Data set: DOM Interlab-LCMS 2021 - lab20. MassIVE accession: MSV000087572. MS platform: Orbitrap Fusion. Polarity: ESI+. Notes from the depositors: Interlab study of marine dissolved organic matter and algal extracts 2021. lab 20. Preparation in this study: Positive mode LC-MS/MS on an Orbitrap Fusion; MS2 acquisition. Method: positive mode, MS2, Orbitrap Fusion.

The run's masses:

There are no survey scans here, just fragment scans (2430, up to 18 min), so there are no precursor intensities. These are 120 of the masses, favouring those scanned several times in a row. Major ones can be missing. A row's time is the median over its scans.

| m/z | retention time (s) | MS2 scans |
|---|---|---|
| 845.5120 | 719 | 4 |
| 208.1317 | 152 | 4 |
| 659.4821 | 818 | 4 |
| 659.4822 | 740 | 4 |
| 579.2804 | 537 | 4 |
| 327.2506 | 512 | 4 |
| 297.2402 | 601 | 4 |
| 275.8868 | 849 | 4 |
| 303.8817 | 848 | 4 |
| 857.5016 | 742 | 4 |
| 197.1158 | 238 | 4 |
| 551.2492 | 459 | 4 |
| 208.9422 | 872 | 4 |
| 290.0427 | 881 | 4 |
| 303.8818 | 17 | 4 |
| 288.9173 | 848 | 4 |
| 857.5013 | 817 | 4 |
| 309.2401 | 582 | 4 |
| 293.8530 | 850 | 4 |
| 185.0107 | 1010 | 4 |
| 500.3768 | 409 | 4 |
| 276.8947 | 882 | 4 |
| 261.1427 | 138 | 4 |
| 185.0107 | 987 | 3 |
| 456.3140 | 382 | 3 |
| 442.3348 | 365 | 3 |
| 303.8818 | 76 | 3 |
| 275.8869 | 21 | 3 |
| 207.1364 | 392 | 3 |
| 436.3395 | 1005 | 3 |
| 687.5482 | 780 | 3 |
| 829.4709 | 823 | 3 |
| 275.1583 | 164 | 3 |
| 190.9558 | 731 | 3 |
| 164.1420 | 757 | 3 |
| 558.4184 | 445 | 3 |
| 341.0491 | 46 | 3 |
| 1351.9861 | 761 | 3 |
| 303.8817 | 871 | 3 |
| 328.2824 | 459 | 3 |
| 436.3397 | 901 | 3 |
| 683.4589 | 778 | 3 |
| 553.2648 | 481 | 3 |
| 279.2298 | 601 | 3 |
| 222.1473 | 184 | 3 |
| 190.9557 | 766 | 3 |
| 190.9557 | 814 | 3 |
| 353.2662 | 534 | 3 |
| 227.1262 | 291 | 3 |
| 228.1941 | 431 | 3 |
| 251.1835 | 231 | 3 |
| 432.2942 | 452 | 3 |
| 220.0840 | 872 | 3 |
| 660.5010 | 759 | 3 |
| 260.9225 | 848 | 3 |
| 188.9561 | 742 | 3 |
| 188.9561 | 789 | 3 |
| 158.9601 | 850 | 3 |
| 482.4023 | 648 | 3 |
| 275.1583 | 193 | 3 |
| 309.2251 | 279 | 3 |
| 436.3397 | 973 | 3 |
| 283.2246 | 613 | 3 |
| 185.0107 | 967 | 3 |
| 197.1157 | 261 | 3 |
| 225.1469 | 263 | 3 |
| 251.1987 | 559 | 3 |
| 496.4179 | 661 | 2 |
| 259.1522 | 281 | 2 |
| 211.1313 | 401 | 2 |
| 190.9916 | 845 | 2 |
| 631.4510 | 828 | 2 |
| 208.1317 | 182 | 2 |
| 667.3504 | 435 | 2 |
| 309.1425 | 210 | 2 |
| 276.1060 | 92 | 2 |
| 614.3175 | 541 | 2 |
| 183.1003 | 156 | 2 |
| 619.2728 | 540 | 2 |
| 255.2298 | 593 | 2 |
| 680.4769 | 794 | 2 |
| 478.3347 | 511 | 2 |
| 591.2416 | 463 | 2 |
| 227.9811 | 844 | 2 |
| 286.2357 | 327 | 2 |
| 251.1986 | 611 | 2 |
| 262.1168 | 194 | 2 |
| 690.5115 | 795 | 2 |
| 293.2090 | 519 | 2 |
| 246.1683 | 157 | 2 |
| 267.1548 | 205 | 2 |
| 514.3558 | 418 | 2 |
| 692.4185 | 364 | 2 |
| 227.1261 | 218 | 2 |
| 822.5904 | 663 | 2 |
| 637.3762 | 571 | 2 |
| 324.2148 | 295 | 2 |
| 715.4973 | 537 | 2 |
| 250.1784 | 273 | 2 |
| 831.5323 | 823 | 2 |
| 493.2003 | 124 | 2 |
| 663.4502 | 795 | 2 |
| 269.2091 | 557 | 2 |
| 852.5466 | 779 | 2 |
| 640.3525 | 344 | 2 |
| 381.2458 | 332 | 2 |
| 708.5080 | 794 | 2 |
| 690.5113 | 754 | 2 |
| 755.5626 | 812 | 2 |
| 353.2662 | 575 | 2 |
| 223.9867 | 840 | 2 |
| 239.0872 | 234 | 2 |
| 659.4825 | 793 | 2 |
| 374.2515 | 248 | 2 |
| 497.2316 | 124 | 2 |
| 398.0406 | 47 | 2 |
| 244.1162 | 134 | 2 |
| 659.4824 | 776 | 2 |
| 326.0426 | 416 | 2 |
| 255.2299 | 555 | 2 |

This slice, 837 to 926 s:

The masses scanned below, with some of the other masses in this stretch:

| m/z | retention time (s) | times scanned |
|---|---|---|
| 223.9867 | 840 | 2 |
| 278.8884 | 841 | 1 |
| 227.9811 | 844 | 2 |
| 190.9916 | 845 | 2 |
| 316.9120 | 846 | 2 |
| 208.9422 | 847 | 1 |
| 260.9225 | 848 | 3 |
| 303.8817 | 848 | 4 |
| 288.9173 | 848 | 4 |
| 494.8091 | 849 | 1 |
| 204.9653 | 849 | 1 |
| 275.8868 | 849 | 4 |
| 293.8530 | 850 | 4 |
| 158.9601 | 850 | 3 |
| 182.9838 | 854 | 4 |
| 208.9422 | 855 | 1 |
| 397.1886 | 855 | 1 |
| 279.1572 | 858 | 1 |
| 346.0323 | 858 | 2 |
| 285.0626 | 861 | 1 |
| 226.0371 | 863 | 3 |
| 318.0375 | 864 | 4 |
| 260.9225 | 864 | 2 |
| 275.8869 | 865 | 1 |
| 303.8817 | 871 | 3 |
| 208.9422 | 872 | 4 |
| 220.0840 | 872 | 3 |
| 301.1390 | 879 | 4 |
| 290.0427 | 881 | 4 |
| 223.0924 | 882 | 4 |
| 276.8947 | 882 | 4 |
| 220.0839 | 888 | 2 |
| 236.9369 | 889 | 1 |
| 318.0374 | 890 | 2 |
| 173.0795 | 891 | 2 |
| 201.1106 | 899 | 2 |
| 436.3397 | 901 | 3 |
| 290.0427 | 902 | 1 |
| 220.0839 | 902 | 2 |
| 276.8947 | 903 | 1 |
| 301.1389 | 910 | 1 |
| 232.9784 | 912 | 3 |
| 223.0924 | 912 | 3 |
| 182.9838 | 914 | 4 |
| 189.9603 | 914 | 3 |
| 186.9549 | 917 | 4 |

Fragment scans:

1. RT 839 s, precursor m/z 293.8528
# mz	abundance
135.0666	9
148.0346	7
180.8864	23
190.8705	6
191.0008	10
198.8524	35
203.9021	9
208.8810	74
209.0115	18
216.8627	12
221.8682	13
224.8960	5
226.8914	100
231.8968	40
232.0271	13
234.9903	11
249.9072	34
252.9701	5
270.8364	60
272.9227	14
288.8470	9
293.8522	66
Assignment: Reads as inorganic or metal-containing ion. Estimated probability 0.80.

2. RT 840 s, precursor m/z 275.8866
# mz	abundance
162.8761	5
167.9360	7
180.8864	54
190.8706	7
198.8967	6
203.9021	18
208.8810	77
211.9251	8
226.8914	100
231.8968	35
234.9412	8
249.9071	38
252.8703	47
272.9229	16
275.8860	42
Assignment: Reads as inorganic or metal-containing ion. Estimated probability 0.80.

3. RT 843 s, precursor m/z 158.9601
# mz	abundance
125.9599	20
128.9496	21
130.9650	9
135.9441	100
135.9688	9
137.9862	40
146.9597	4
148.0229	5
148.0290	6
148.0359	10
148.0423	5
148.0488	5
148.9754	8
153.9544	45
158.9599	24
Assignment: Reads as inorganic or metal-containing ion. Estimated probability 0.80.

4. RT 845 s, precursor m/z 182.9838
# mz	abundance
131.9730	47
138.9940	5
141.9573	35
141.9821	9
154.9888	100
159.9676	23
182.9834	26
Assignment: Reads as inorganic or metal-containing ion. Estimated probability 0.80.

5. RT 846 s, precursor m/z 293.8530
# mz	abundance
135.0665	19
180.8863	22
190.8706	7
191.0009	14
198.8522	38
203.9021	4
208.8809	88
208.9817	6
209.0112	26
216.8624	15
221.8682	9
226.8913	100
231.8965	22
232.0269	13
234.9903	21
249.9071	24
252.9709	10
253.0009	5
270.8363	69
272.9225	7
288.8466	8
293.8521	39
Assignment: Reads as inorganic or metal-containing ion. Estimated probability 0.80.

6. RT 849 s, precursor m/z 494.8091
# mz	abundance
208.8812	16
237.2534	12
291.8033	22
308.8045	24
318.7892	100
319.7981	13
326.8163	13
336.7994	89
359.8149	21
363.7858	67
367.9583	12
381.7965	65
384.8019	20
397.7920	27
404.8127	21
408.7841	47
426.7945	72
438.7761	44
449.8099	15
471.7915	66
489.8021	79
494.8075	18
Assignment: Reads as inorganic or metal-containing ion. Estimated probability 0.80.

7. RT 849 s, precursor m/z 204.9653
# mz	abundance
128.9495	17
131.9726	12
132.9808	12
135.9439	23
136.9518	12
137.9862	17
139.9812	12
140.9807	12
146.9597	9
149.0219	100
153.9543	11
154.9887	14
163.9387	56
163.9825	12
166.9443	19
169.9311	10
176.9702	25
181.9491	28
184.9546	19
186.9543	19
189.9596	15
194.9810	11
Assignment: Reads as inorganic or metal-containing ion. Estimated probability 0.80.

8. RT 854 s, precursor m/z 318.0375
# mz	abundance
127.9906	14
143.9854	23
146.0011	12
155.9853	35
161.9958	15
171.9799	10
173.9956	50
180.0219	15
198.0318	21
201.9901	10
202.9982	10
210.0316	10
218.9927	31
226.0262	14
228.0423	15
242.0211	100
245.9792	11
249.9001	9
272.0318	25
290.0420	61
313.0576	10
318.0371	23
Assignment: Probably not a sample metabolite as such: iron adduct ion, FeC11H18O7+. Estimated probability 0.90.

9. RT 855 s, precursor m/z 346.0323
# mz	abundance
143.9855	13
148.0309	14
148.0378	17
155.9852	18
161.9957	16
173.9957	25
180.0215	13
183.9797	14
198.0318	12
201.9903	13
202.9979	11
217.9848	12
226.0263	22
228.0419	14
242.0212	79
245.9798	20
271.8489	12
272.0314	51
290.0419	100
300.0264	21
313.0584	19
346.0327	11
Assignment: Probably not a sample metabolite as such: iron adduct ion, FeC12H18O8+. Estimated probability 0.87.

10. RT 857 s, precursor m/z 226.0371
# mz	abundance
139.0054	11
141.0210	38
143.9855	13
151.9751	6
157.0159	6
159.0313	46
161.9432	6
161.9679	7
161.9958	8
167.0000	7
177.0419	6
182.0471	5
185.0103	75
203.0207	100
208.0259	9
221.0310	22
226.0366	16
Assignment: Probably not a sample metabolite as such: calcium adduct ion, CaC8H12NO4+. Estimated probability 0.88.

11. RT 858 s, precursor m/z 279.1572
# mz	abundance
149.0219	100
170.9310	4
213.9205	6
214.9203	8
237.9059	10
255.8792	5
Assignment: Likely formula C16H22O4 ([M+H]+, ion C16H23O4+). Estimated probability 0.86. Likely class: Benzene and substituted derivatives.
Fragment ions: 149.0219 = C8H5O3+
Candidates for C16H22O4 [M+H]+, with the chance of each: Dibutyl phthalate, CCCCOC(=O)c1ccccc1C(=O)OCCCC: 0.07; Diisobutyl phthalate, CC(C)COC(=O)c1ccccc1C(=O)OCC(C)C: 0.04; Octyl hydrogen phthalate, CCCCCCCCOC(=O)c1ccccc1C(=O)O: 0.03; none of these: 0.86

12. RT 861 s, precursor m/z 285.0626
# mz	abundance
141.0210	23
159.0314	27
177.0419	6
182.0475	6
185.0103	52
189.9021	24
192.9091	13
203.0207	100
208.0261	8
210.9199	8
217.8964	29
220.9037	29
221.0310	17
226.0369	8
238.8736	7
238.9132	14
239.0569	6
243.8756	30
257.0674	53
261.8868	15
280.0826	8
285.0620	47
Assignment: Reads as metal adduct ion. Estimated probability 0.62.

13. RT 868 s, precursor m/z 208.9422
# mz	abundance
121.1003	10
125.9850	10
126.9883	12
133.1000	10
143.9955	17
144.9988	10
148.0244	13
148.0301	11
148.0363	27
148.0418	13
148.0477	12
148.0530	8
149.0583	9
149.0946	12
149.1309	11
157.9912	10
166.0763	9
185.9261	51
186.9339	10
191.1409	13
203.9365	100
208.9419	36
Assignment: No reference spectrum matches. No confident formula.

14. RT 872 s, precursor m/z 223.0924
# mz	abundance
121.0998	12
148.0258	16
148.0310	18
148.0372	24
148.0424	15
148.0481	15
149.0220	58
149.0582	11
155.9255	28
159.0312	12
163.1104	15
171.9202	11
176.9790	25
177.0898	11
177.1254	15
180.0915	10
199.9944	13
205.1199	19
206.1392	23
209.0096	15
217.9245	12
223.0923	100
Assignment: Ion formula probably C10H16NaO4+. This ion alone may not settle the call.

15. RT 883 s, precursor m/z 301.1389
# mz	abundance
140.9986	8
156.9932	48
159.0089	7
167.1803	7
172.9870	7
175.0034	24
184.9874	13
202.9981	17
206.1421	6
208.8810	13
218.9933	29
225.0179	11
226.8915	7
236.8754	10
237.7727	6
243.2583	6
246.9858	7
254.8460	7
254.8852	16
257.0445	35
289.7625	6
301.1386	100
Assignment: Ion formula probably C16H22NaO4+. A better scan would help confirm this. Much of the strong signal is not assigned to this ion.

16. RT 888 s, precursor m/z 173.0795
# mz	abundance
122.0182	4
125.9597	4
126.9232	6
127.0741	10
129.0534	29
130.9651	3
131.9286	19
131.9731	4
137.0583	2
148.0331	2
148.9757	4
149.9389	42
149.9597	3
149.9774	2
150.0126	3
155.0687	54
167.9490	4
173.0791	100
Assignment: Ion formula probably C8H13O4+. Estimated probability 0.80.
Fragment ions: 173.0791 = C8H13O4+ (precursor); 155.0687 = C8H11O3+; 137.0583 = C8H9O2+; 129.0534 = C6H9O3+; 127.0741 = C7H11O2+
Candidates for C8H14O5 [M+H-H2O]+, with the chance of each: 6-(2-hydroxyethoxy)-6-oxohexanoic acid, O=C(O)CCCCC(=O)OCCO: 0.10; none of these: 0.90

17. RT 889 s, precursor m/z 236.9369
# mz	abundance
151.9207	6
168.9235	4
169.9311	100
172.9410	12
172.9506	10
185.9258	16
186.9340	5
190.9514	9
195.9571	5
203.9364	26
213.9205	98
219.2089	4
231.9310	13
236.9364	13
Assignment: Reads as inorganic or metal-containing ion. Estimated probability 0.80.

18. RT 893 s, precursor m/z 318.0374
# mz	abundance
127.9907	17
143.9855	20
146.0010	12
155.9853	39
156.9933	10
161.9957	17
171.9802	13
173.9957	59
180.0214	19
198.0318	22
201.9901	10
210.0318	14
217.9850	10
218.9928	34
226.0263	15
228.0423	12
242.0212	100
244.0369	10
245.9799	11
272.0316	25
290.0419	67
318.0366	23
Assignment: Probably not a sample metabolite as such: iron adduct ion, FeC11H18O7+. Estimated probability 0.90.

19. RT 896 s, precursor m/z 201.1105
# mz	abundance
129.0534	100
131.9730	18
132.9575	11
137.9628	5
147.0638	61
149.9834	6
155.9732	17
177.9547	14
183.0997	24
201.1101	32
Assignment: Likely formula C10H16O4 ([M+H]+, ion C10H17O4+). Estimated probability 0.86.
Fragment ions: 201.1101 = C10H17O4+ (precursor); 183.0997 = C10H15O3+; 147.0638 = C6H11O4+; 129.0534 = C6H9O3+

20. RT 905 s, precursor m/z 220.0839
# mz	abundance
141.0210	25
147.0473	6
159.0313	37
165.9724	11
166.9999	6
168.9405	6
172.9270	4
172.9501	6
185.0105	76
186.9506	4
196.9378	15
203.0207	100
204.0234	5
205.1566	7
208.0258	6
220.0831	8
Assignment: Reads as metal adduct ion. Estimated probability 0.70.

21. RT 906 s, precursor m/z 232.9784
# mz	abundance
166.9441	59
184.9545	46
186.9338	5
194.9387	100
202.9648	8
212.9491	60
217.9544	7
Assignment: Reads as inorganic or metal-containing ion. Estimated probability 0.80.

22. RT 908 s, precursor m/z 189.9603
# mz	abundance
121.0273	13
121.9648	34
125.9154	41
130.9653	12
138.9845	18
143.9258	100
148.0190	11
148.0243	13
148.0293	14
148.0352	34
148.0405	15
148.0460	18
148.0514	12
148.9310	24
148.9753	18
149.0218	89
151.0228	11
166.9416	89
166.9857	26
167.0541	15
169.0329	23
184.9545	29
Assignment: Reads as inorganic or metal-containing ion. Estimated probability 0.80.

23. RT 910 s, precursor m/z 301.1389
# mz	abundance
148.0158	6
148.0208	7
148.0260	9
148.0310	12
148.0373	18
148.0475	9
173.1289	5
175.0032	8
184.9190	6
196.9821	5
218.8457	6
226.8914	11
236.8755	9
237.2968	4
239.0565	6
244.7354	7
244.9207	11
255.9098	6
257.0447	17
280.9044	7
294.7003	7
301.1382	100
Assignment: Ion formula probably C16H22NaO4+. A better scan would help confirm this.

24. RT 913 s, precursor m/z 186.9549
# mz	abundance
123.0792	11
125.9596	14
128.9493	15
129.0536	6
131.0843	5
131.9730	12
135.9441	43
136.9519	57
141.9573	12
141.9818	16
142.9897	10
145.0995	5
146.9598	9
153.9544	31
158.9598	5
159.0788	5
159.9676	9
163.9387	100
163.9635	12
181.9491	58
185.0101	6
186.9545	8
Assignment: Reads as inorganic or metal-containing ion. Estimated probability 0.80.

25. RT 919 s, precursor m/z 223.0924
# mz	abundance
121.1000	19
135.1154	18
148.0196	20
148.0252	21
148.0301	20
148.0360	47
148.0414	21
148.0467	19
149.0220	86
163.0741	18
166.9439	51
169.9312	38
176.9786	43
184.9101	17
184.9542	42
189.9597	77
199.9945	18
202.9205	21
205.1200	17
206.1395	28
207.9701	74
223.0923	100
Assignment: Composition C10H16NaO4+; not identified further. This ion alone may not settle the call. Much of the strong signal is not assigned to this ion.

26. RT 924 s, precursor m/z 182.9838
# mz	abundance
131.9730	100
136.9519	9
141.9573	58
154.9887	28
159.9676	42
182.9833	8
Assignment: Reads as inorganic or metal-containing ion. Estimated probability 0.80.

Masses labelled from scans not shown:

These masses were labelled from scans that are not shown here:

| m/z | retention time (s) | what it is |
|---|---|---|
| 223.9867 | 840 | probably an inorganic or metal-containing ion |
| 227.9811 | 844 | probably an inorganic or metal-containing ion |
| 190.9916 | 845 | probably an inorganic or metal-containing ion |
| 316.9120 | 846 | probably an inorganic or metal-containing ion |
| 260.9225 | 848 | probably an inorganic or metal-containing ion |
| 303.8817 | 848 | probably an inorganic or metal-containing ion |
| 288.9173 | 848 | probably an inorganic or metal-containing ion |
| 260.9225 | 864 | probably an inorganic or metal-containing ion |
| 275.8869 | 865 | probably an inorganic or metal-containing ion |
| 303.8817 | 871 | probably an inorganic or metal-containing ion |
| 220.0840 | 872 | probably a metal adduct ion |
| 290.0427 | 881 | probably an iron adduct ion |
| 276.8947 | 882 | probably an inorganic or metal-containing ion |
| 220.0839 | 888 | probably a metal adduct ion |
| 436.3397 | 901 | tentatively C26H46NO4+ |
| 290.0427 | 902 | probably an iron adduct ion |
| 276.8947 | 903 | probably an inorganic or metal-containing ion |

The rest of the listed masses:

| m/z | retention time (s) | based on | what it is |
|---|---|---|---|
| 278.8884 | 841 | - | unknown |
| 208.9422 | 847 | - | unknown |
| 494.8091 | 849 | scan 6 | probably an inorganic or metal-containing ion |
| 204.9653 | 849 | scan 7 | probably an inorganic or metal-containing ion |
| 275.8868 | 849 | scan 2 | probably an inorganic or metal-containing ion |
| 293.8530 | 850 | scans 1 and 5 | probably an inorganic or metal-containing ion |
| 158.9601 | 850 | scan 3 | probably an inorganic or metal-containing ion |
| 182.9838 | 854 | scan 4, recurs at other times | probably an inorganic or metal-containing ion (perhaps background, or a peak's tail) |
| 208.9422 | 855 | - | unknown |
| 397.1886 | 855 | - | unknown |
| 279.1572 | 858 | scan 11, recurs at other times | probably C16H22O4 [M+H]+ (perhaps background, or a peak's tail) |
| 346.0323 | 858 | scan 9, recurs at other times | probably an iron adduct ion (perhaps background, or a peak's tail) |
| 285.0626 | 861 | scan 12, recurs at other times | probably a metal adduct ion (perhaps background, or a peak's tail) |
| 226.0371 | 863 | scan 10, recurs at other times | probably a calcium adduct ion (perhaps background, or a peak's tail) |
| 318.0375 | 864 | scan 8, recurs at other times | probably an iron adduct ion (perhaps background, or a peak's tail) |
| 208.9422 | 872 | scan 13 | unknown |
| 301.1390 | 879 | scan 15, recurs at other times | tentatively C16H22NaO4+ (the spectrum may be mixed) (perhaps background, or a peak's tail) |
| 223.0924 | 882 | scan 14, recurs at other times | tentatively C10H16NaO4+ (perhaps background, or a peak's tail) |
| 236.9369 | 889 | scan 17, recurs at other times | probably an inorganic or metal-containing ion (perhaps background, or a peak's tail) |
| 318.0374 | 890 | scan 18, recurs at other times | probably an iron adduct ion (perhaps background, or a peak's tail) |
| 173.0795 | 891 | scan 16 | tentatively C8H13O4+ |
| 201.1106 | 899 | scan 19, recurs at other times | probably C10H16O4 [M+H]+ (perhaps background, or a peak's tail) |
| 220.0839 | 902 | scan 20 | probably a metal adduct ion |
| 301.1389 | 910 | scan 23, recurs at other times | tentatively C16H22NaO4+ (perhaps background, or a peak's tail) |
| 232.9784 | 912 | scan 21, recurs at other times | probably an inorganic or metal-containing ion (perhaps background, or a peak's tail) |
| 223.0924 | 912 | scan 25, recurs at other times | probably C10H16NaO4+ (the spectrum may be mixed) (perhaps background, or a peak's tail) |
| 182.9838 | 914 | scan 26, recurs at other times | probably an inorganic or metal-containing ion (perhaps background, or a peak's tail) |
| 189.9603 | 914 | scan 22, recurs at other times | probably an inorganic or metal-containing ion (perhaps background, or a peak's tail) |
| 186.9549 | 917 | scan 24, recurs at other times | probably an inorganic or metal-containing ion (perhaps background, or a peak's tail) |